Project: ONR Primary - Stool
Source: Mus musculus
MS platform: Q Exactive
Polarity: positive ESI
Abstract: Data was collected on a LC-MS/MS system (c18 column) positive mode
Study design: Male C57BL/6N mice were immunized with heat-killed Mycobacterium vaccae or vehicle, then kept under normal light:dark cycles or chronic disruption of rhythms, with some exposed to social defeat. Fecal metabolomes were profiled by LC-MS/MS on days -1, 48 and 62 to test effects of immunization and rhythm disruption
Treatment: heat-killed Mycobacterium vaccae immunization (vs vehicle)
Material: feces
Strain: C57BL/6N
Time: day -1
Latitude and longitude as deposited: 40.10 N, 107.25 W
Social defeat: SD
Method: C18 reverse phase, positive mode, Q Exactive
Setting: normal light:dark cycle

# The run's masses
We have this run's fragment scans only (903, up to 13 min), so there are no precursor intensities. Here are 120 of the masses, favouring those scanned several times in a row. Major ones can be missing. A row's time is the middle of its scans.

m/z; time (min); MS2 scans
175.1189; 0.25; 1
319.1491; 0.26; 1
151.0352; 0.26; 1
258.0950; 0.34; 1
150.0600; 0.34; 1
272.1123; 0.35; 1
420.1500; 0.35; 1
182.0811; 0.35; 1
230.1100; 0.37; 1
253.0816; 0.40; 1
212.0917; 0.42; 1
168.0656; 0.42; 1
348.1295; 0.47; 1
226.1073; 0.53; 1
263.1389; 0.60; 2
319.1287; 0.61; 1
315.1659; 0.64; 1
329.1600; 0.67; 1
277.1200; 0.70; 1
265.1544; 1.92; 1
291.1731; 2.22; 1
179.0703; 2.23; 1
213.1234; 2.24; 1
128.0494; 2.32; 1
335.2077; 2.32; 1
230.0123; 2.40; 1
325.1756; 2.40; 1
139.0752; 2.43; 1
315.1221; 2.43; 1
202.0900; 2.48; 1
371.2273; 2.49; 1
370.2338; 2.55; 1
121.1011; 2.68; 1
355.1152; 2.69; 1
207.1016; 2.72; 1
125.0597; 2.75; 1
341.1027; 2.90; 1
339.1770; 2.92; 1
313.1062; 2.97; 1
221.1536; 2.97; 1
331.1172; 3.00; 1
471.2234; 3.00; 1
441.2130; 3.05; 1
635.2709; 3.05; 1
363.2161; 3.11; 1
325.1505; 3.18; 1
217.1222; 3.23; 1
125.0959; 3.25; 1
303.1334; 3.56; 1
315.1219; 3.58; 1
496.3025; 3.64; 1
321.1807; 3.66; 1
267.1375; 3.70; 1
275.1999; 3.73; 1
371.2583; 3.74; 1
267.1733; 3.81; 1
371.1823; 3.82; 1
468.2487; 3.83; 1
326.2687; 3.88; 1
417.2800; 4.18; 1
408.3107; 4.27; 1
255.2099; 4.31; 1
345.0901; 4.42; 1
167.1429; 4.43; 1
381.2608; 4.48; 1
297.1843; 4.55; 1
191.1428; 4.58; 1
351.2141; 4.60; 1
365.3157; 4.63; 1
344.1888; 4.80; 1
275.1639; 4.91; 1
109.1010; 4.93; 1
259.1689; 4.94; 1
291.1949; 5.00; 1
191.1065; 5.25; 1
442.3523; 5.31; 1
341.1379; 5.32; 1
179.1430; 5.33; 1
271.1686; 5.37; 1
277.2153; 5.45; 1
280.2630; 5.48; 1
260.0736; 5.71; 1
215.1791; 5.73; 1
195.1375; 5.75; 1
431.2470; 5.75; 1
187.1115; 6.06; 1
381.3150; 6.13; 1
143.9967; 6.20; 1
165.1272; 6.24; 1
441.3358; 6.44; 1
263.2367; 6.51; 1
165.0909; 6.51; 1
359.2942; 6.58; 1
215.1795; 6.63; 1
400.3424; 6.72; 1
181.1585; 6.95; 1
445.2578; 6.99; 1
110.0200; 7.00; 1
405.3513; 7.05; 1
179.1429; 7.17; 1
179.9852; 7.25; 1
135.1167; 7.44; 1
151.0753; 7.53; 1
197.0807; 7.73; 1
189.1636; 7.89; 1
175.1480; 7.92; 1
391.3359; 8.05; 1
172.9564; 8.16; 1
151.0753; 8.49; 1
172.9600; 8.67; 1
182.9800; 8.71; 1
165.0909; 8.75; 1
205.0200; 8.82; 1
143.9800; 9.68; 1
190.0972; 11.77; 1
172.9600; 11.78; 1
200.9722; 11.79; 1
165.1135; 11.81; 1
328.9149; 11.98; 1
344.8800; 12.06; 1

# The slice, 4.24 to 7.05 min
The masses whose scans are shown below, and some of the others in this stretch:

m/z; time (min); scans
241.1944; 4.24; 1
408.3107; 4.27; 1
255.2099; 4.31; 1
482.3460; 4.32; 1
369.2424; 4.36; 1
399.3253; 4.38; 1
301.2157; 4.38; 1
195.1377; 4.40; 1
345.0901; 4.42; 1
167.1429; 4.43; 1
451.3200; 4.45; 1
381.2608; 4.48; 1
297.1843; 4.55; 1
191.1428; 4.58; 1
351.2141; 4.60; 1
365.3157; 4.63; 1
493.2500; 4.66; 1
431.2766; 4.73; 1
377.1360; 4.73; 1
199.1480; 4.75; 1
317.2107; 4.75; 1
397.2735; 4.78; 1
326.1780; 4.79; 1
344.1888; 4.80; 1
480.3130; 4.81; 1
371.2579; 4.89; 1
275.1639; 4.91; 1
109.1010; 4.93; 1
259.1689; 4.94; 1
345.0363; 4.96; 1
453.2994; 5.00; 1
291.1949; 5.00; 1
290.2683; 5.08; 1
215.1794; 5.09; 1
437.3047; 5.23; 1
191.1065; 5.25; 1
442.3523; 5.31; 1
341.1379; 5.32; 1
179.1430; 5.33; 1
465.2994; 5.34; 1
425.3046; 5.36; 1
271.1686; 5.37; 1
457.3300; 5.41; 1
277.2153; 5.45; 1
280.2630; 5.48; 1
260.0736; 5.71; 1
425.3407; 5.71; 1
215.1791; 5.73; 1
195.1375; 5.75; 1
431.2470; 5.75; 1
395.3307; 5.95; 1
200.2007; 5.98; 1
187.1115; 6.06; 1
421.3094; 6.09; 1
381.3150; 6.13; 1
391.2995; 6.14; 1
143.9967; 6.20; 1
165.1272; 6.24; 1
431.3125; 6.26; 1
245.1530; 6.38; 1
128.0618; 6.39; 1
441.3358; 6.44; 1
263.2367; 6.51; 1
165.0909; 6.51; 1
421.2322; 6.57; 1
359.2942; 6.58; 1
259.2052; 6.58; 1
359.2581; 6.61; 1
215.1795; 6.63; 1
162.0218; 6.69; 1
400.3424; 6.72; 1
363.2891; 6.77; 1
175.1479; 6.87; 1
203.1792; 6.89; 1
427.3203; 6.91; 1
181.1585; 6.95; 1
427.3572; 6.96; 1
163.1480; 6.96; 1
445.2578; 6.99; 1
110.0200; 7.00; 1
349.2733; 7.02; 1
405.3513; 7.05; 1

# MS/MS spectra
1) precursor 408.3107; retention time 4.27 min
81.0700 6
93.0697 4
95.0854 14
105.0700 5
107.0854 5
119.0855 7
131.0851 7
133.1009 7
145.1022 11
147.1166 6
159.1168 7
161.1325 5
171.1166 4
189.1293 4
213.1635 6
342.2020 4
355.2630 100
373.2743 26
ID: Composition C24H42NO4+; not identified further. Estimated probability 1.00. Class: Steroids and steroid derivatives.
Chance of each structure for C24H38O4 [M+NH4]+:
- Apocholic acid, CC(CCC(=O)O)C1CCC2=C3CCC4CC(O)CCC4(C)C3CC(O)C21C: 37%
- 7alpha-hydroxy-3-oxo-5beta-cholan-24-oate, CC(CCC(=O)O)C1CCC2C3C(O)CC4CC(=O)CCC4(C)C3CCC12C: 7%
- none of these: 56%

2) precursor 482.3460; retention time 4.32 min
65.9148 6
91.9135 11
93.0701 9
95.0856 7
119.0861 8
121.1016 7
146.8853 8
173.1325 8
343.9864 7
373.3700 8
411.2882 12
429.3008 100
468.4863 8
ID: Likely formula C27H44O6 ([M+NH4]+, ion C27H48NO6+). Estimated probability 0.87. Class: Steroids and steroid derivatives. A better scan would help confirm this.
Chance of each structure for C27H44O6 [M+NH4]+:
- Ecdysone, CC(C(O)CCC(C)(C)O)C1CCC2(O)C3=CC(=O)C4CC(O)C(O)CC4(C)C3CCC12C: 11%
- CC(=CCCC(C)C1CCC2C3C(O)C(O)C4CC(O)CCC4(C)C3CC(O)C12C)C(=O)O: 3%
- CC(CCCC(C)C1CCC2C3C(CCC12C)C1(C)CCC(O)(O)CC1=CC3(O)O)C(=O)O: 3%
- none of these: 83%

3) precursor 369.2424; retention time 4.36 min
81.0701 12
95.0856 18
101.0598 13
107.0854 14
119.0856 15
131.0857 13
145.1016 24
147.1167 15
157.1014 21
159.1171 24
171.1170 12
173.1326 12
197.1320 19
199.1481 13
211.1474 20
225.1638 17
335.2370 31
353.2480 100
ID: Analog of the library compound (C=CCCOC(=O)CCC(C)C1CCC2C3CC(=O)C4CC(=O)CCC4(C)C3CC(=O)C12C); mass difference -88.0524, -C4H8O2. Likely C24H32O3, observed as [M+H]+. The link is tentative.

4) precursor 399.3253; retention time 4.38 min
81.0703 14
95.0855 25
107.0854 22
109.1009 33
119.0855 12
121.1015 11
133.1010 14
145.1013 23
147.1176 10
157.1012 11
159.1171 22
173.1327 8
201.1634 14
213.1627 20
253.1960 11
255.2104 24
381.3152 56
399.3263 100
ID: Composition C27H43O2+; not identified further. Estimated probability 1.00. Class: Steroids and steroid derivatives.

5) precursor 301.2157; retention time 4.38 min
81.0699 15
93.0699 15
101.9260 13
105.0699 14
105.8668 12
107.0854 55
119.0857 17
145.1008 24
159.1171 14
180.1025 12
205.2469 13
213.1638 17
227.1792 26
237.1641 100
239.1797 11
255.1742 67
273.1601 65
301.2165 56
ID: Neutral losses: C2H6O to 255.1742. Ion formula probably C20H29O2+. Estimated probability 0.89.

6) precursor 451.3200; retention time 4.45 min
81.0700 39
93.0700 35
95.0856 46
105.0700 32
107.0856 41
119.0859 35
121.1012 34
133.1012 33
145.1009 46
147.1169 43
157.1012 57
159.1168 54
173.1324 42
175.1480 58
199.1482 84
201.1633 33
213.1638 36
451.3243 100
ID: Level 3: related to the [M+H]+ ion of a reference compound, CC(=CCCC(C)C1CCC2(C)C3=CCC4C(C)(C)C(=O)CCC4(C)C3CCC12C)C(=O)O, with -H4 (-4.0313 Da). Likely C30H42O3, observed as [M+H]+. The formula is firmer than the structure.

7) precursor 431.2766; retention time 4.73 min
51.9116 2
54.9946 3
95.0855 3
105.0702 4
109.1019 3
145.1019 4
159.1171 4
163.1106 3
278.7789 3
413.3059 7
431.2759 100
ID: Ion formula probably C24H40NaO5+. Another ion of the same compound would help confirm this.

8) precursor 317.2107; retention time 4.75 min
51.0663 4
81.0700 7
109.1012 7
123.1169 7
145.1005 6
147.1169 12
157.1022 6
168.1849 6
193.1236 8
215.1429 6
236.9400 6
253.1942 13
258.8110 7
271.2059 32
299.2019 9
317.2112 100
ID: Composition C20H29O3+; not identified further. Estimated probability 1.00.

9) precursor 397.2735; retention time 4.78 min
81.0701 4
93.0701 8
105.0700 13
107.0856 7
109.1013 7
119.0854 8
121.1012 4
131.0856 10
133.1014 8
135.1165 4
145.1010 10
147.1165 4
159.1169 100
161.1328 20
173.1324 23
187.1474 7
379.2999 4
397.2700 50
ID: Ion formula probably C26H37O3+. Estimated probability 0.58.

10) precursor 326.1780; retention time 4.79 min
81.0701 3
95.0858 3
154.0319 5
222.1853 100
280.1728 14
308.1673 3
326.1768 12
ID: Composition C17H28NO3S+; not identified further. Estimated probability 0.98.

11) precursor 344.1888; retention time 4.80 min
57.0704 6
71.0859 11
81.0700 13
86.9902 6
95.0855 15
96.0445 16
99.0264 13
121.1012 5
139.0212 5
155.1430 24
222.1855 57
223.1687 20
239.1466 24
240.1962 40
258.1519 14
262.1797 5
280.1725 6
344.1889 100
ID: Likely formula C17H29NO4S ([M+H]+, ion C17H30NO4S+). Estimated probability 0.77.

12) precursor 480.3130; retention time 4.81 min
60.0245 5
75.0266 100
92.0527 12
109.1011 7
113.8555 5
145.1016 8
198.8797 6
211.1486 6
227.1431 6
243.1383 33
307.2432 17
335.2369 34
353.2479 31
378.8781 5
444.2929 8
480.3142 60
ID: Likely formula C27H45NO4S ([M+H]+, ion C27H46NO4S+). Estimated probability 0.95. Class: Steroids and steroid derivatives.
Chance of each structure for C27H45NO4S [M+H]+:
- CSCCNC(=O)CCC(C)C1CCC2C3C(O)CC4CC(O)CCC4(C)C3CC(=O)C12C (in silico): 19%
- none of these: 81%

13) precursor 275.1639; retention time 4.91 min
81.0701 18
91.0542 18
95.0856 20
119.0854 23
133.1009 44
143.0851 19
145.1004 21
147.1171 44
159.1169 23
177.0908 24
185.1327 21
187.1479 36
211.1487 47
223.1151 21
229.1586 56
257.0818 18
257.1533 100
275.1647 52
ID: Composition C17H23O3+; not identified further. Estimated probability 0.99.

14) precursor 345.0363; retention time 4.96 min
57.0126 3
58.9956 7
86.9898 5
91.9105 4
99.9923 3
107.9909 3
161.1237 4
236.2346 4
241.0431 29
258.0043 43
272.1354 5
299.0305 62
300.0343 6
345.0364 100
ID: Likely formula C16H12N2O3S2 ([M+H]+, ion C16H13N2O3S2+). Estimated probability 0.96.
Chance of each structure for C16H12N2O3S2 [M+H]+:
- O=C(O)C1CSC(C2=NC3=CC(C=c4cc(O)ccc4=C3)S2)=N1: 12%
- COc1ccc2c(ccc3nc(C4=NC(C(=O)O)CS4)sc32)c1 (in silico): 10%
- O=C(O)C1CSC(c2cc(O)c3c(c2)Sc2ccccc2N3)=N1 (in silico): 3%
- none of these: 75%

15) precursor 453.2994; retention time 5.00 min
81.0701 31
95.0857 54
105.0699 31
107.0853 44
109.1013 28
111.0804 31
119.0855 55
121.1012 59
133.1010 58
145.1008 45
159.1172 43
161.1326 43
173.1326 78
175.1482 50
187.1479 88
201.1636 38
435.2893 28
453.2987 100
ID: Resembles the [M+H]+ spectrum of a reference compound (CC1(C(=O)O)CCC2(C)CCC3(C)C(=C2C1)CC(=O)C1C2(C)CCC(=O)C(C)(C)C2CCC13C, m/z 469.3312); the precursor differs by -CH4. Ion C29H41O4+, neutral C29H40O4. The scaffold is a hypothesis.

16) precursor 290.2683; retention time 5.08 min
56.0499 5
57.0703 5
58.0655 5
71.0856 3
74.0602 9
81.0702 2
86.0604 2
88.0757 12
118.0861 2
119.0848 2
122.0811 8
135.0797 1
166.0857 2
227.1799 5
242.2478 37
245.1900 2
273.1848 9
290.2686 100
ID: Composition C16H36NO3+; not identified further. Estimated probability 0.99.
Chance of each structure for C16H35NO3 [M+H]+:
- N,N-bis(2-hydroxyethyl)dodecan-1-amine oxide, CCCCCCCCCCCC[N+]([O-])(CCO)CCO: 52%
- none of these: 48%

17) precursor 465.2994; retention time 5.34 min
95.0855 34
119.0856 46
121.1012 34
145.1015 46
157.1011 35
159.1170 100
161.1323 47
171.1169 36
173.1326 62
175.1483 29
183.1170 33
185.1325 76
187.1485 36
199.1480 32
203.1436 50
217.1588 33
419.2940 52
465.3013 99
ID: Composition C30H41O4+; not identified further. Estimated probability 0.98.

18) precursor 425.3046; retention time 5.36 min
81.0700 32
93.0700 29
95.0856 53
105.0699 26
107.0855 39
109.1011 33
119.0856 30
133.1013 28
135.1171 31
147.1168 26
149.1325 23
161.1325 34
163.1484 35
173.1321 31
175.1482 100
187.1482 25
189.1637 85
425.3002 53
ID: Level 3: related to the [M+H]+ ion of a known compound, CC(=CCCC(C)C1CCC2(C)C3=CCC4C(C)(C)C(=O)CCC4(C)C3CCC12C)C(=O)O, with -C2H6 (-30.0470 Da). So [M+H]+ of C28H40O3. The formula is firmer than the structure.

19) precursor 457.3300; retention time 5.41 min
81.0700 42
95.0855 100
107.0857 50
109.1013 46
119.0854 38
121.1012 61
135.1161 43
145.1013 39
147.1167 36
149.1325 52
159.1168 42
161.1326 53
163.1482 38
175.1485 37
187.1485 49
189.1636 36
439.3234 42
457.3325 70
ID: Level 3: related to the [M+H]+ ion of Betulonic acid, C=C(C)C1CCC2(C(=O)O)CCC3(C)C(CCC4C5(C)CCC(=O)C(C)(C)C5CCC43C)C12, with +O -CH2 (+1.9793 Da). Ion C29H45O4+, neutral C29H44O4. The formula is firmer than the structure.

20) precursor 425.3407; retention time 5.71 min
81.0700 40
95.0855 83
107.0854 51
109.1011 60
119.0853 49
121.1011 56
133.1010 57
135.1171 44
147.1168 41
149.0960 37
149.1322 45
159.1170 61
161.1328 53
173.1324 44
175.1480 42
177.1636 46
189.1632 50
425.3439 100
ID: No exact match. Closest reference: a known compound, CC(=CCCC(C)C1CCC2(C)C3=CCC4C(C)(C)C(=O)CCC4(C)C3CCC12C)C(=O)O ([M+H]+ 455.3520), shifted by -30.0106 (-CH2O). That gives C29H44O2 ([M+H]+). The scaffold is a hypothesis.

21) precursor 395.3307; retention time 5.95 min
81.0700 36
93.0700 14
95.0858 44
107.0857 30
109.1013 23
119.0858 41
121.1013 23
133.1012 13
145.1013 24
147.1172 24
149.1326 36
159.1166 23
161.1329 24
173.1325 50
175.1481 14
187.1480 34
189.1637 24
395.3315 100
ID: Composition C28H43O+; not identified further. Estimated probability 0.97.

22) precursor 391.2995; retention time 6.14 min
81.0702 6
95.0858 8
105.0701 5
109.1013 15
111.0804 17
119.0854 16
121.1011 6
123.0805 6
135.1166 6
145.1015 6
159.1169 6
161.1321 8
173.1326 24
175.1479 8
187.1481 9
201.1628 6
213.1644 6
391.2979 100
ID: Composition C28H39O+; not identified further. Another ion of the same compound would help confirm this. Estimated probability 0.91.

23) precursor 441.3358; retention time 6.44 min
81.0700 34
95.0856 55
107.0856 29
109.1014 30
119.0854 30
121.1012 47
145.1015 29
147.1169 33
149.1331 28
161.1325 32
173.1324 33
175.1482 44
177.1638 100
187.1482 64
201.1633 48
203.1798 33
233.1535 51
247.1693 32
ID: Composition C29H45O3+; not identified further. Estimated probability 1.00. Class: Prenol lipids.

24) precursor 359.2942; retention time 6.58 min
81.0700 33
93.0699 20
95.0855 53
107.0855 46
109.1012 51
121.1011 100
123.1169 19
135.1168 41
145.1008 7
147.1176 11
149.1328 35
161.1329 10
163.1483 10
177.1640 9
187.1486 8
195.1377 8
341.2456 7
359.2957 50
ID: Composition C24H39O2+; not identified further. Estimated probability 0.99. Class: Steroids and steroid derivatives.

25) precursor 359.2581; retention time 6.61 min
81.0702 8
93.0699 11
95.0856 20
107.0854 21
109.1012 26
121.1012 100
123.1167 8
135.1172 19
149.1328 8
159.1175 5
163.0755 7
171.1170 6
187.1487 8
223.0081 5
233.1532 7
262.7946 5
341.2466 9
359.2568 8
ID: Composition C23H35O3+; not identified further. Estimated probability 1.00. Class: Steroids and steroid derivatives.

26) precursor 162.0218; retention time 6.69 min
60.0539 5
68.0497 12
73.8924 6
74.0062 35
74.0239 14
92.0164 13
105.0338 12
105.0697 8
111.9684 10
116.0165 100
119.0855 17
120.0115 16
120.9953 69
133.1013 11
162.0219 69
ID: Composition C5H8NO3S+; not identified further. Estimated probability 0.99. Class: Carboxylic acids and derivatives.

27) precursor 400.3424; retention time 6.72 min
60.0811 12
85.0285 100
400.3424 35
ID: Composition C23H46NO4+; not identified further. Estimated probability 1.00. Class: Fatty Acyls.

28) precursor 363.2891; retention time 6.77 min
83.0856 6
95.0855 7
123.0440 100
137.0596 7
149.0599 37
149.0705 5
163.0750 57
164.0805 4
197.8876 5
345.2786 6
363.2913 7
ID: Composition C23H39O3+; not identified further. Estimated probability 0.99.

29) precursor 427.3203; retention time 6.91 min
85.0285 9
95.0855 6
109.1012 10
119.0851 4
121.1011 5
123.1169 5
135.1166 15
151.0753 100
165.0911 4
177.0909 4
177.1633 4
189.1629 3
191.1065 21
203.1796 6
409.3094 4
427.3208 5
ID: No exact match. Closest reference: a known compound, CC(C)=CCCC(C)=CCCC(C)=CCC=C(C)CCc1cc(O)cc(O)c1O ([M+H]+ 399.2894), shifted by +28.0313 (+C2H4). Likely C28H42O3, observed as [M+H]+. The link is tentative.

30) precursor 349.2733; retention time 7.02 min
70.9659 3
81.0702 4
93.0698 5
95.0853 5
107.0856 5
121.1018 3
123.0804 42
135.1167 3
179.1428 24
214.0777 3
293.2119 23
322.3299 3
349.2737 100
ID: Composition C22H37O3+; not identified further. Estimated probability 0.99.

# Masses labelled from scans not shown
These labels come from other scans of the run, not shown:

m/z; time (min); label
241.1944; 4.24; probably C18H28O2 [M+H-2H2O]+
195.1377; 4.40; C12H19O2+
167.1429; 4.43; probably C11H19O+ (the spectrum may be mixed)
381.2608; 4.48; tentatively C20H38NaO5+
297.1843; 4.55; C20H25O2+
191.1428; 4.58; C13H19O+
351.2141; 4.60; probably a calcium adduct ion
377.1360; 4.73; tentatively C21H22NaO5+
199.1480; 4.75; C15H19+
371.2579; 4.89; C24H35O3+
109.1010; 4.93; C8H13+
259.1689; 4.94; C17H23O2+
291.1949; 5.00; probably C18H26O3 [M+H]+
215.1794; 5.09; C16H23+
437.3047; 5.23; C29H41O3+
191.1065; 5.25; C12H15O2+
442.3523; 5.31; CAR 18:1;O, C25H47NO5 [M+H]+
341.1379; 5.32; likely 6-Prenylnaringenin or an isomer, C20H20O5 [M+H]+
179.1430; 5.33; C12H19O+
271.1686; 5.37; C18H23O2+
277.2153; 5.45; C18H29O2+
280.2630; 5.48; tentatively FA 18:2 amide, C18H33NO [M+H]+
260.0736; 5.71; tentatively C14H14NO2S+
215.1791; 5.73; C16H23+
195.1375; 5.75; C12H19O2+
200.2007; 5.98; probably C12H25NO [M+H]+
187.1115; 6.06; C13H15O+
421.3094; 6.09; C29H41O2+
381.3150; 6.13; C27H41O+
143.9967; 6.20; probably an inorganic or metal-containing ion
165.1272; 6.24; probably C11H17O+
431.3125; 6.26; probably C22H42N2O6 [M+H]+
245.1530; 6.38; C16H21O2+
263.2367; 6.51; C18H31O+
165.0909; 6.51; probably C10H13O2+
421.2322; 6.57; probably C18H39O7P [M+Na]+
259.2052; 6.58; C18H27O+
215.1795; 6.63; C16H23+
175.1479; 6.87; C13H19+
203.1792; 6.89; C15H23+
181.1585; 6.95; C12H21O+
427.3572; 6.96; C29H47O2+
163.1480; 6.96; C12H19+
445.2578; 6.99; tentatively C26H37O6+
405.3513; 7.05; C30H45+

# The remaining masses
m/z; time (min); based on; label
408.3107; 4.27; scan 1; C24H42NO4+
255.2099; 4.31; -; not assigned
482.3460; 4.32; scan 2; probably C27H44O6 [M+NH4]+
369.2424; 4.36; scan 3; probably C24H32O3 [M+H]+
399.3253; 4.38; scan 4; C27H43O2+
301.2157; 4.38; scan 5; tentatively C20H29O2+
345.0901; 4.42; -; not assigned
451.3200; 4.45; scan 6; probably C30H42O3 [M+H]+
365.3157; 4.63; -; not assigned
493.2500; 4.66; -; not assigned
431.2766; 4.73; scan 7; tentatively C24H40NaO5+
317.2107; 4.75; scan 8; C20H29O3+
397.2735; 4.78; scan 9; tentatively C26H37O3+
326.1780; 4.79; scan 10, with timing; probably [M+H-H2O]+ of the molecule that gives 344.1888 (C17H29NO4S)
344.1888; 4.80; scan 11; probably C17H29NO4S [M+H]+
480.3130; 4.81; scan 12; probably C27H45NO4S [M+H]+
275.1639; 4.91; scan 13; C17H23O3+
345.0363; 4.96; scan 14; probably C16H12N2O3S2 [M+H]+
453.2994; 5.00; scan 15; probably C29H40O4 [M+H]+
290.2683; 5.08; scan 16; C16H36NO3+
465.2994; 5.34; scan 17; C30H41O4+
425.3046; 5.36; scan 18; probably C28H40O3 [M+H]+
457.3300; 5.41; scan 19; probably C29H44O4 [M+H]+
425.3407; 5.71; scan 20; probably C29H44O2 [M+H]+
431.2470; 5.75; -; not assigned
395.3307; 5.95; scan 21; C28H43O+
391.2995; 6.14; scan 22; probably C28H39O+
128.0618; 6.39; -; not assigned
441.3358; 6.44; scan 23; C29H45O3+
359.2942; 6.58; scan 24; C24H39O2+
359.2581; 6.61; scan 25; C23H35O3+
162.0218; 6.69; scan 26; C5H8NO3S+
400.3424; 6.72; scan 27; C23H46NO4+
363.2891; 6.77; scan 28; C23H39O3+
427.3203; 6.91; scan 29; probably C28H42O3 [M+H]+
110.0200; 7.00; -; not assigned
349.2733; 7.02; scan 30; C22H37O3+

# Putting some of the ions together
- At 4.80 min, 2 masses probably come from one molecule, C17H29NO4S: 344.1888 [M+H]+ and 326.1780 [M+H-H2O]+.